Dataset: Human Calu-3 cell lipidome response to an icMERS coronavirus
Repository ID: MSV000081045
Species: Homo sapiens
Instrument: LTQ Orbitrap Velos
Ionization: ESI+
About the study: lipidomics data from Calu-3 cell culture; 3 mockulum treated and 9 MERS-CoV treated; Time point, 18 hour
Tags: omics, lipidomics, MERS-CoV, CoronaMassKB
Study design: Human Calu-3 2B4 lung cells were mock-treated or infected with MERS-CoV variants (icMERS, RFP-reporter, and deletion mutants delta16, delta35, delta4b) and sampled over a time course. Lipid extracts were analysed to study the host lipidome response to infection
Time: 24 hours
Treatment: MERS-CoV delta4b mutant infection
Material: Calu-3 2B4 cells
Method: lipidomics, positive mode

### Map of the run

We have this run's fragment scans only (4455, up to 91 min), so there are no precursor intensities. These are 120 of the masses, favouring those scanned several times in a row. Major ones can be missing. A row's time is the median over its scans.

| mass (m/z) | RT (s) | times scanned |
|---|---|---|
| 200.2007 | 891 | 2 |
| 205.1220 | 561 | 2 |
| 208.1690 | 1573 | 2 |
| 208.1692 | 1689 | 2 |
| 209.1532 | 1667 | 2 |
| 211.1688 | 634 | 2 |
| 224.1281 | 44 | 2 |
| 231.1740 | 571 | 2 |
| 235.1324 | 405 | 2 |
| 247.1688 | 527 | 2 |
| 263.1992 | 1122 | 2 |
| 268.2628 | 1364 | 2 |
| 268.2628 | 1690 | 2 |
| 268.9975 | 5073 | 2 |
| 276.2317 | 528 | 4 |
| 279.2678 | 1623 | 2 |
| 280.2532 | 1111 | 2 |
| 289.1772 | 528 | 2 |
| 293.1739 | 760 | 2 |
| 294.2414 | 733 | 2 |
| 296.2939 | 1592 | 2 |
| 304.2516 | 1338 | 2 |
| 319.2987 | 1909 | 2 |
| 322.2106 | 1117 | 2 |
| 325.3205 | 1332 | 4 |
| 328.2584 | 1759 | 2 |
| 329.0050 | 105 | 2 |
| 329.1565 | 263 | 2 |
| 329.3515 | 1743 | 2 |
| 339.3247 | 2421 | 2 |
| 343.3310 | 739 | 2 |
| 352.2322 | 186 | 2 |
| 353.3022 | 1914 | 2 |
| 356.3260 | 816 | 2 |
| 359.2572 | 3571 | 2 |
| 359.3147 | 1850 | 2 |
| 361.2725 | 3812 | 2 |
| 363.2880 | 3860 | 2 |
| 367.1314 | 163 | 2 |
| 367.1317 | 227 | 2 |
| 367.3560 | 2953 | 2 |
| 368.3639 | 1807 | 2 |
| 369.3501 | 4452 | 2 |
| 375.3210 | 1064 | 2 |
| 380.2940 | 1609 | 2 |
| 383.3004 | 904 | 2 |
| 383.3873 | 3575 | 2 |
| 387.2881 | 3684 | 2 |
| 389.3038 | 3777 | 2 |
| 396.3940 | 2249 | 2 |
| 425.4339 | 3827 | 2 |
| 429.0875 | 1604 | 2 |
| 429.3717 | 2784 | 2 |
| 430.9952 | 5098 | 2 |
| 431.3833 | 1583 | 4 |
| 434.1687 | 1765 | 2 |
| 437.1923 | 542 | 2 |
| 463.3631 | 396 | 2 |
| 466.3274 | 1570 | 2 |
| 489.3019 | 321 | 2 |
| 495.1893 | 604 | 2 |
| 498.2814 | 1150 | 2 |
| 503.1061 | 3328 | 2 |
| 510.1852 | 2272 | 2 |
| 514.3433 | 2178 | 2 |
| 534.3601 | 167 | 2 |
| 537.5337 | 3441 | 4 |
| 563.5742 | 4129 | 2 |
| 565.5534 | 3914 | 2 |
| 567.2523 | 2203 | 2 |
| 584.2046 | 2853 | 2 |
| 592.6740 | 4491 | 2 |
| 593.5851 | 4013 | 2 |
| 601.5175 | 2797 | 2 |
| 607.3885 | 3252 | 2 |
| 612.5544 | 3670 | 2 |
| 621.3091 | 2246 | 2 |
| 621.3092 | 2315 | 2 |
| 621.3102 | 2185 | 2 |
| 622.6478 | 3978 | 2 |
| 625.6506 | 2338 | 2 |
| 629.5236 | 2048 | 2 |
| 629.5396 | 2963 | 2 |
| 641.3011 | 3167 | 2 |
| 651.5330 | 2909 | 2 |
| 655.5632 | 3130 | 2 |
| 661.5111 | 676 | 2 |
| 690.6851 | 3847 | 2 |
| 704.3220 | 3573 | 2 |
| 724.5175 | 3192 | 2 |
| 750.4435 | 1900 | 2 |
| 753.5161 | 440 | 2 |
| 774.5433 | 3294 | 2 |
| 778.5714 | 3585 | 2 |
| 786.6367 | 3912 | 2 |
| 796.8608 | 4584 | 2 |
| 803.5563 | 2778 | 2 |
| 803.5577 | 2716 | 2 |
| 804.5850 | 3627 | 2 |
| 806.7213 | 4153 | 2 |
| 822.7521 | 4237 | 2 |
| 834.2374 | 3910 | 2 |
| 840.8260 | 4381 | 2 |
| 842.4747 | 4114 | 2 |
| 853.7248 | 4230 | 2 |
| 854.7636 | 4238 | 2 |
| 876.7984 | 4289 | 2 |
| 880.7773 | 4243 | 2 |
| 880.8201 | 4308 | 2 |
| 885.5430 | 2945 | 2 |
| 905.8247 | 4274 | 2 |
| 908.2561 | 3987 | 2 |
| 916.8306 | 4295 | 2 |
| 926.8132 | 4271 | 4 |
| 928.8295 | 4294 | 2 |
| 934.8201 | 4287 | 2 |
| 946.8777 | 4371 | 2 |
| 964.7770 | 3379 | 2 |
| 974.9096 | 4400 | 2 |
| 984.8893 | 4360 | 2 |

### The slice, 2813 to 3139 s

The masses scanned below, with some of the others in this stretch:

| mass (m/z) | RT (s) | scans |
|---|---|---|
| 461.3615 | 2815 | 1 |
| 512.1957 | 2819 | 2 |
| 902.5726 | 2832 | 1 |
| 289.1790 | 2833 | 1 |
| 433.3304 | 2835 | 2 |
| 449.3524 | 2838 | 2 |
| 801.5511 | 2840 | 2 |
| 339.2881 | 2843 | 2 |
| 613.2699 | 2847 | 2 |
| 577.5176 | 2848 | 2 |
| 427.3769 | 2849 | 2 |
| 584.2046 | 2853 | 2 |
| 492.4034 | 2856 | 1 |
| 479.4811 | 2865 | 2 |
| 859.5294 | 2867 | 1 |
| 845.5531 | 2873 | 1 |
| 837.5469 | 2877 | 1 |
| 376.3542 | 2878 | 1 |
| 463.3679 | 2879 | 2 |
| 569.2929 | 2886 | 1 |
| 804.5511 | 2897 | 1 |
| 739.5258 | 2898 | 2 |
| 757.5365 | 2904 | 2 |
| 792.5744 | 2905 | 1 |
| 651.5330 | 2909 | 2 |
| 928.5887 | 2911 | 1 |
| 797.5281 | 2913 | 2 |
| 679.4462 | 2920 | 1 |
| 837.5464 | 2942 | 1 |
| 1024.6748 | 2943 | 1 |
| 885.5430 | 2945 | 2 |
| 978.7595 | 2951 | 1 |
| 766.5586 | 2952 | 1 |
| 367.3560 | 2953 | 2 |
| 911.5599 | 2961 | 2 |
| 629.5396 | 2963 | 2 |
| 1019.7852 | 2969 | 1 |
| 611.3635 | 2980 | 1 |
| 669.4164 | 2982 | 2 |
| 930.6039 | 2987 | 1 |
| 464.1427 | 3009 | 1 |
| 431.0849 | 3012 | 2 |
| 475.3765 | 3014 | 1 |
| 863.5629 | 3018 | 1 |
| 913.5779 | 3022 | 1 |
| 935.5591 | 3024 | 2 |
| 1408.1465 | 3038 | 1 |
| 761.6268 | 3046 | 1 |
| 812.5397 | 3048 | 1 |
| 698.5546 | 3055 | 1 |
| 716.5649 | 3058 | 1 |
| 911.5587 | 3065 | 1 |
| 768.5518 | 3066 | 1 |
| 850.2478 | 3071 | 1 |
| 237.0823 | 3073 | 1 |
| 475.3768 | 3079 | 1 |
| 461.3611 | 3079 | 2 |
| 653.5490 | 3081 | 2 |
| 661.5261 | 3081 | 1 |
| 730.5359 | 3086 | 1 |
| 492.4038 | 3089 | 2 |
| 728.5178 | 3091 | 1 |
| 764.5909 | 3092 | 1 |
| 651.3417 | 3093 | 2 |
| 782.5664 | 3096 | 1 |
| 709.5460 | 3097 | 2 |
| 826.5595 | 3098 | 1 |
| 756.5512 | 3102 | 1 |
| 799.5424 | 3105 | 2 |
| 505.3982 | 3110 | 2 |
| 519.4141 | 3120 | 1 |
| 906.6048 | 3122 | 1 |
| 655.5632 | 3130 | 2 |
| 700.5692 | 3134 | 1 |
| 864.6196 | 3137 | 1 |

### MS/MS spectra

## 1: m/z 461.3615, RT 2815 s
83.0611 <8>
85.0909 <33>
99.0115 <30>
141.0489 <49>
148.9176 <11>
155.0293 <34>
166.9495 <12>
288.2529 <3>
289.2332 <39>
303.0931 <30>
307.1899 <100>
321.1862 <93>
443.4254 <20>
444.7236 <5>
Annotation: Ion formula probably C29H49O4+. Some main peaks are unassigned, so the spectrum may be mixed.

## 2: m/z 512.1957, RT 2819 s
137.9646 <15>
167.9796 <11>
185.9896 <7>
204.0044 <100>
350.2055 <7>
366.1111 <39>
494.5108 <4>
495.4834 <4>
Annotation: [M+H-H2O]+ of C20H35NO15; a weak lead is globo-H, CC(=O)NC1C(O)OC(CO)C(O)C1OC1OC(CO)C(O)C(O)C1OC1OC(C)C(O)C(O)C1O or something close to it. A better scan would help confirm this.
Ranked candidates for C20H35NO15 [M+H-H2O]+: globo-H, CC(=O)NC1C(O)OC(CO)C(O)C1OC1OC(CO)C(O)C(O)C1OC1OC(C)C(O)C(O)C1O, p=0.28 | Glycan Le-X Trisaccharide, CC(=O)NC1C(O)OC(CO)C(OC2OC(CO)C(O)C(O)C2O)C1OC1OC(C)C(O)C(O)C1O, p=0.07 | Glycan Le-A Trisaccharide, CC(=O)NC1C(O)OC(CO)C(OC2OC(C)C(O)C(O)C2O)C1OC1OC(CO)C(O)C(O)C1O, p=0.05 | something else, p=0.60

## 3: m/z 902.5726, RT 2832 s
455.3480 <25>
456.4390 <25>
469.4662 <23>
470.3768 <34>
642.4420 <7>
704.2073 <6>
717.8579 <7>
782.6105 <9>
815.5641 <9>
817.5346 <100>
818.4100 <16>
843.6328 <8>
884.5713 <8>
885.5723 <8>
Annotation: Ion formula probably C47H85NO13P+. Another ion of the same compound would help confirm this.

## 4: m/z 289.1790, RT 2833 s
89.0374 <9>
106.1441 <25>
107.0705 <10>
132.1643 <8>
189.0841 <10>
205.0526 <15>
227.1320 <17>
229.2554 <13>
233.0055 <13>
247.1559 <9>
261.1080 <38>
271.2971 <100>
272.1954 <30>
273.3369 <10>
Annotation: Ion formula probably C18H25O3+. A better scan would help confirm this. Some main peaks are unassigned, so the spectrum may be mixed.

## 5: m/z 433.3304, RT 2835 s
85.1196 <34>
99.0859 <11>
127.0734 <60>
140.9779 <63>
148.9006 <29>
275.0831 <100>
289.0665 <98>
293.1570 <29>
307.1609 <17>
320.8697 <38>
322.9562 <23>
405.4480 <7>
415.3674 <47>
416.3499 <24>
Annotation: Ion formula probably C27H45O4+. A better scan would help confirm this. Some main peaks are unassigned, so the spectrum may be mixed.

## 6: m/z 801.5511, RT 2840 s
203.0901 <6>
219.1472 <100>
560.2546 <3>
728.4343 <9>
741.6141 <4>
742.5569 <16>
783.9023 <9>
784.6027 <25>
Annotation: Ion formula probably C48H73N4O6+. Another ion of the same compound would help confirm this.

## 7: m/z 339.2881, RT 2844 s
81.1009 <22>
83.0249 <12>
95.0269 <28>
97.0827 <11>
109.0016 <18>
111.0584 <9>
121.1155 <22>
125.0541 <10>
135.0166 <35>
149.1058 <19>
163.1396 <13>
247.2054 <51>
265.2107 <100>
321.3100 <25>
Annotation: Composition C21H39O3+; not identified further. A better scan would help confirm this.

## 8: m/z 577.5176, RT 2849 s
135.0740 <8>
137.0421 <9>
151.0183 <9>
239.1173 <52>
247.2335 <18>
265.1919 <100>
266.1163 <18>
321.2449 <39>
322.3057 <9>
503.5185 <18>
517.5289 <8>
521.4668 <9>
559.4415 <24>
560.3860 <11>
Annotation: Ion formula probably C37H69O4+. A better scan would help confirm this.

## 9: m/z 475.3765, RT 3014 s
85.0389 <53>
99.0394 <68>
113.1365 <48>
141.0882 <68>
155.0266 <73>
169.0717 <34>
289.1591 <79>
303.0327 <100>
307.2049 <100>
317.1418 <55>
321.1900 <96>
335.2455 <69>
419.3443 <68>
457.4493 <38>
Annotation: Composition C30H51O4+; not identified further. A better scan would help confirm this. Some main peaks are unassigned, so the spectrum may be mixed.

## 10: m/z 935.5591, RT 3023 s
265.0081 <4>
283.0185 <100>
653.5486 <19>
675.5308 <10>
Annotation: Lipid PI 40:5 (C49H85O13P, [M+Na]+); chains and positions are not fixed.
Peak assignments: 265.0081 C6H11NaO8P+ | 283.0185 C6H13NaO9P+

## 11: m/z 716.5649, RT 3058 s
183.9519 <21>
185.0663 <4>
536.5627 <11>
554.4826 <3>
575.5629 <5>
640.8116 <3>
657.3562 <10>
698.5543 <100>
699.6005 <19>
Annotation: Likely the lipid HexCer 34:1;O3 (C40H77NO9, [M+H]+).
Peak assignments: 698.5543 C40H76NO8+ (H2O lost)

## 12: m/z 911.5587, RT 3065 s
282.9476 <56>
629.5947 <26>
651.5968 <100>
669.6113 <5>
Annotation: Likely the lipid PI 38:3 (C47H85O13P, [M+Na]+). Another ion of the same compound would help confirm this.
Peak assignments: 282.9476 C6H4O11P+

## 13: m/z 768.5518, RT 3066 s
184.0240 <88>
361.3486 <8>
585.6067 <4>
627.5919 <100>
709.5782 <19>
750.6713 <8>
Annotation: Ion formula probably C43H79NO8P+.

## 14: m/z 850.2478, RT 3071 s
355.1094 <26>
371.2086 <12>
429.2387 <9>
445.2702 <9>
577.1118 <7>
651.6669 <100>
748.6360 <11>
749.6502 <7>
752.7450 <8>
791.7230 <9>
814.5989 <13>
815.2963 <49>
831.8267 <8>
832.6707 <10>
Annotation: Likely siloxane background ion. A better scan would help confirm this.

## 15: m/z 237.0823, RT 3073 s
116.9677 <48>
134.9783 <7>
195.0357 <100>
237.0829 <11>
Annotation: Likely inorganic or metal-containing ion.

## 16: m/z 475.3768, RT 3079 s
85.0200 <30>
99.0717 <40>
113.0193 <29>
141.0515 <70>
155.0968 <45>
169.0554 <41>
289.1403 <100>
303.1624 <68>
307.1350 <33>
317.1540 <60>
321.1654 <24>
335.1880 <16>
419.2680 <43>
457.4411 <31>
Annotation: Composition C30H51O4+; not identified further. A better scan would help confirm this. Some main peaks are unassigned, so the spectrum may be mixed.

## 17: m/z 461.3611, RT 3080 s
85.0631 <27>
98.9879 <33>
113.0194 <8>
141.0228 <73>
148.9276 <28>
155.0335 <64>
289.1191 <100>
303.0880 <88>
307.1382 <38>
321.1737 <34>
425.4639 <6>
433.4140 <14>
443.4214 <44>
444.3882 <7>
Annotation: Composition C29H49O4+; not identified further. A better scan would help confirm this. Some main peaks are unassigned, so the spectrum may be mixed.

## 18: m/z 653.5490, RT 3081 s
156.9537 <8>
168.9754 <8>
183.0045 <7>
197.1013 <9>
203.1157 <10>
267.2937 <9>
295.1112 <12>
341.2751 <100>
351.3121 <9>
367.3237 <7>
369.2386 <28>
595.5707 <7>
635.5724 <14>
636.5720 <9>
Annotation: Composition C43H73O4+; not identified further. A better scan would help confirm this. Some main peaks are unassigned, so the spectrum may be mixed.

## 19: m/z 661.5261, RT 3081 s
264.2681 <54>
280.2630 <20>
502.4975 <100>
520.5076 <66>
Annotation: Likely the lipid PE-Cer 34:1;O2 (C36H73N2O6P, [M+H]+).
Peak assignments: 264.2681 C18H34N+ | 280.2630 C18H34NO+ | 502.4975 C34H64NO+ | 520.5076 C34H66NO2+

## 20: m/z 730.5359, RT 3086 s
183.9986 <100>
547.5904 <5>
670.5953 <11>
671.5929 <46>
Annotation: Ion formula probably C40H77NO8P+. A better scan would help confirm this.

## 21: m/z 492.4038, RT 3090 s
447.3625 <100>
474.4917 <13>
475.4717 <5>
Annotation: Ion formula probably C30H54NO4+. A better scan would help confirm this. Some main peaks are unassigned, so the spectrum may be mixed.

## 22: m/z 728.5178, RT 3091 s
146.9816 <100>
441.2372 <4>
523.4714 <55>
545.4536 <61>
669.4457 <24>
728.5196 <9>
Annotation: C38H76NNaO8P+; most likely C38H76NO8P as [M+Na]+. No structure assigned. Likely class: Glycerophospholipids.
Peak assignments: 146.9816 C2H5NaO4P+ | 523.4714 C33H63O4+ | 669.4457 C35H67NaO8P+ (C3H9N lost) | 728.5196 C38H76NNaO8P+ precursor

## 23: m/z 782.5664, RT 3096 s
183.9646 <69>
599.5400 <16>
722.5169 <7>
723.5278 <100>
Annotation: C42H82NNaO8P+; most likely C42H82NO8P as [M+Na]+. No structure assigned. Likely class: Glycerophospholipids.
Peak assignments: 183.9646 C2H3NO7P+ | 599.5400 C40H71O3+ | 723.5278 C40H77NaO7P+ (C2H5NO lost)

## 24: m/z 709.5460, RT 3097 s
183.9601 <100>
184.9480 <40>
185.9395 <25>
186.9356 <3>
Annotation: Ion formula probably C37H78N2O8P+. Some main peaks are unassigned, so the spectrum may be mixed.

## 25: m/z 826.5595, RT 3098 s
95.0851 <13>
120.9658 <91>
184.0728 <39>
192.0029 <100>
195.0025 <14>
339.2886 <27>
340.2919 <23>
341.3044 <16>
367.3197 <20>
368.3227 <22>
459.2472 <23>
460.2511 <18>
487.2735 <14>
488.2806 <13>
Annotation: Composition C45H81NO10P+; not identified further. A better scan would help confirm this.

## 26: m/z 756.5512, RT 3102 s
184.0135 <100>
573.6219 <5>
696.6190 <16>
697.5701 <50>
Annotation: Ion formula probably C42H79NO8P+. A better scan would help confirm this.

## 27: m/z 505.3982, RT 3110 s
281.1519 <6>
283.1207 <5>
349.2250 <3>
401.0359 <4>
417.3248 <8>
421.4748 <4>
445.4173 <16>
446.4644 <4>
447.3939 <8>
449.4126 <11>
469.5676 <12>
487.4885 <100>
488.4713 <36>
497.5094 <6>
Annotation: Likely siloxane background ion. A better scan would help confirm this.

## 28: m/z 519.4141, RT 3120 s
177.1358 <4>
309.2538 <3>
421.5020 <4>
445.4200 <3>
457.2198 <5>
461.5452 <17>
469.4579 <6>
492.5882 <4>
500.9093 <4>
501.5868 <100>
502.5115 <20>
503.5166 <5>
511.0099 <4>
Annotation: Ion formula probably C31H55N2O4+. A better scan would help confirm this.

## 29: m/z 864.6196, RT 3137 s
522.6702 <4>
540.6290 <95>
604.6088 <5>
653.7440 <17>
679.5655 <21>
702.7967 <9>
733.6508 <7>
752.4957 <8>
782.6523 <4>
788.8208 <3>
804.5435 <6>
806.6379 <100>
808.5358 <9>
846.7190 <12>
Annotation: Ion formula probably C46H90NO11S+.

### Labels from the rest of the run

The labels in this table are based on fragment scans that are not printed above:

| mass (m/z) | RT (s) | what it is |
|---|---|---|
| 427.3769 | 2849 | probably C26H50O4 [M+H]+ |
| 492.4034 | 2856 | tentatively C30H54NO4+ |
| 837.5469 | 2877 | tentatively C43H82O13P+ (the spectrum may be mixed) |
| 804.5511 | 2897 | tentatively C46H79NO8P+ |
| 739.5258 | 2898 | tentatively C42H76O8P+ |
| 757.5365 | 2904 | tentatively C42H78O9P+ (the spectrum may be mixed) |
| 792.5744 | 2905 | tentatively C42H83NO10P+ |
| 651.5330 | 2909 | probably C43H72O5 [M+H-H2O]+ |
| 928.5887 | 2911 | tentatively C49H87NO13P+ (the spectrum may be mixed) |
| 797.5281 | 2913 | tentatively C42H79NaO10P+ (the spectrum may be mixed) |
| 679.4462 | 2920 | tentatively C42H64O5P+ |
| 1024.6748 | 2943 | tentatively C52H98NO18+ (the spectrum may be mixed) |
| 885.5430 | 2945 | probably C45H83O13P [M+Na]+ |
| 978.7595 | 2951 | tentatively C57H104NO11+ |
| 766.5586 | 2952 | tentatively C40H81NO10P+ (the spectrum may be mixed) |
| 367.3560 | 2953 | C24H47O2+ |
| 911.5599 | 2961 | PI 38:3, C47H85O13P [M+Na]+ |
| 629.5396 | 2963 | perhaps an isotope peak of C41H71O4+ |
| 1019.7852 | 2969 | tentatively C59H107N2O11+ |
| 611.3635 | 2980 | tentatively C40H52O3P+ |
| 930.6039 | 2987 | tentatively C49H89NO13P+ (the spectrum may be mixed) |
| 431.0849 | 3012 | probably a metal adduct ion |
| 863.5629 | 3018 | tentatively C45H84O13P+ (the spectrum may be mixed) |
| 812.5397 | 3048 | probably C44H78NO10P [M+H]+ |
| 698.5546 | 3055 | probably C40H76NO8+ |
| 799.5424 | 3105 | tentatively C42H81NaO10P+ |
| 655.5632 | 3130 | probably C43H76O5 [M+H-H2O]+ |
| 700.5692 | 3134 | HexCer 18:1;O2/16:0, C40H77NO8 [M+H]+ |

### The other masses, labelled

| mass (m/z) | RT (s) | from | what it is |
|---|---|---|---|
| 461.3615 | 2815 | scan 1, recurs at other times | tentatively C29H49O4+ (the spectrum may be mixed) (perhaps background, or a peak's tail) |
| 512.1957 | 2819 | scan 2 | tentatively globo-H or an isomer, C20H35NO15 [M+H-H2O]+ |
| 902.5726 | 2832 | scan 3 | tentatively C47H85NO13P+ |
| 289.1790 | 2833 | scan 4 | tentatively C18H25O3+ (the spectrum may be mixed) |
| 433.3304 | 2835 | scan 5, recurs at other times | tentatively C27H45O4+ (the spectrum may be mixed) (perhaps background, or a peak's tail) |
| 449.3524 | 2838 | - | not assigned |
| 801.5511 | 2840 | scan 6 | tentatively C48H73N4O6+ |
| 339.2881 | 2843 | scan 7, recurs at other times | probably C21H39O3+ (perhaps background, or a peak's tail) |
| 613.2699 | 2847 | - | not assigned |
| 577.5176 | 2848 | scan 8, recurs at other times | tentatively C37H69O4+ (perhaps background, or a peak's tail) |
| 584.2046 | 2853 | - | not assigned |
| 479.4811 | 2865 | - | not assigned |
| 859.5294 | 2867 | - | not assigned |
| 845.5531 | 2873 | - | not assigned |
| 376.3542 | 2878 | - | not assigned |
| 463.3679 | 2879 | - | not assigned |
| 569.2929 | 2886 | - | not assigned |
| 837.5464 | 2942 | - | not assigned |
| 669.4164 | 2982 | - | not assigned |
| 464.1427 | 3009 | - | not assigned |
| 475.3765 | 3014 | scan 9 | probably C30H51O4+ (the spectrum may be mixed) |
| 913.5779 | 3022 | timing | probably [M+H]+ of the molecule that gives 935.5591 (PI 40:5) |
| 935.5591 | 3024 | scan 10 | PI 40:5, C49H85O13P [M+Na]+ |
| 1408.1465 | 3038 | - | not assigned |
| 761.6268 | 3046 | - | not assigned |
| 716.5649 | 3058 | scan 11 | likely HexCer 34:1;O3, C40H77NO9 [M+H]+ |
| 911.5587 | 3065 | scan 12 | likely PI 38:3, C47H85O13P [M+Na]+ |
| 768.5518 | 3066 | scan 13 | tentatively C43H79NO8P+ |
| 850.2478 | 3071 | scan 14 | probably a siloxane background ion |
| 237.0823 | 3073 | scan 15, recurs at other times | probably an inorganic or metal-containing ion (perhaps background, or a peak's tail) |
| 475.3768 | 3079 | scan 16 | probably C30H51O4+ (the spectrum may be mixed) |
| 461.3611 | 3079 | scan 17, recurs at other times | probably C29H49O4+ (the spectrum may be mixed) (perhaps background, or a peak's tail) |
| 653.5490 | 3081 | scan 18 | probably C43H73O4+ (the spectrum may be mixed) |
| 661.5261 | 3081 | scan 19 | likely PE-Cer 34:1;O2, C36H73N2O6P [M+H]+ |
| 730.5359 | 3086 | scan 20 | tentatively C40H77NO8P+ |
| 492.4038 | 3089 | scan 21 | tentatively C30H54NO4+ (the spectrum may be mixed) |
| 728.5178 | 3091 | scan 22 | probably C38H76NO8P [M+Na]+ |
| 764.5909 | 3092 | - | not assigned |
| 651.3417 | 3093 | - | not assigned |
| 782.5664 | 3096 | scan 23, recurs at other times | probably C42H82NO8P [M+Na]+ (perhaps background, or a peak's tail) |
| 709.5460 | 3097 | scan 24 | tentatively C37H78N2O8P+ (the spectrum may be mixed) |
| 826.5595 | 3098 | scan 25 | probably C45H81NO10P+ |
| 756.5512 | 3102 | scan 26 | tentatively C42H79NO8P+ |
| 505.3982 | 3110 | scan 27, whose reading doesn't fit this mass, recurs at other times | not assigned (perhaps background, or a peak's tail) |
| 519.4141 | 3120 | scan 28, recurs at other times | tentatively C31H55N2O4+ (perhaps background, or a peak's tail) |
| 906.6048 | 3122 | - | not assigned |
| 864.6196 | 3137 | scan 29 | tentatively C46H90NO11S+ |

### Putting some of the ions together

- At 3024 s, 2 masses probably come from one molecule, PI 40:5 (C49H85O13P): 935.5591 [M+Na]+ and 913.5779 [M+H]+.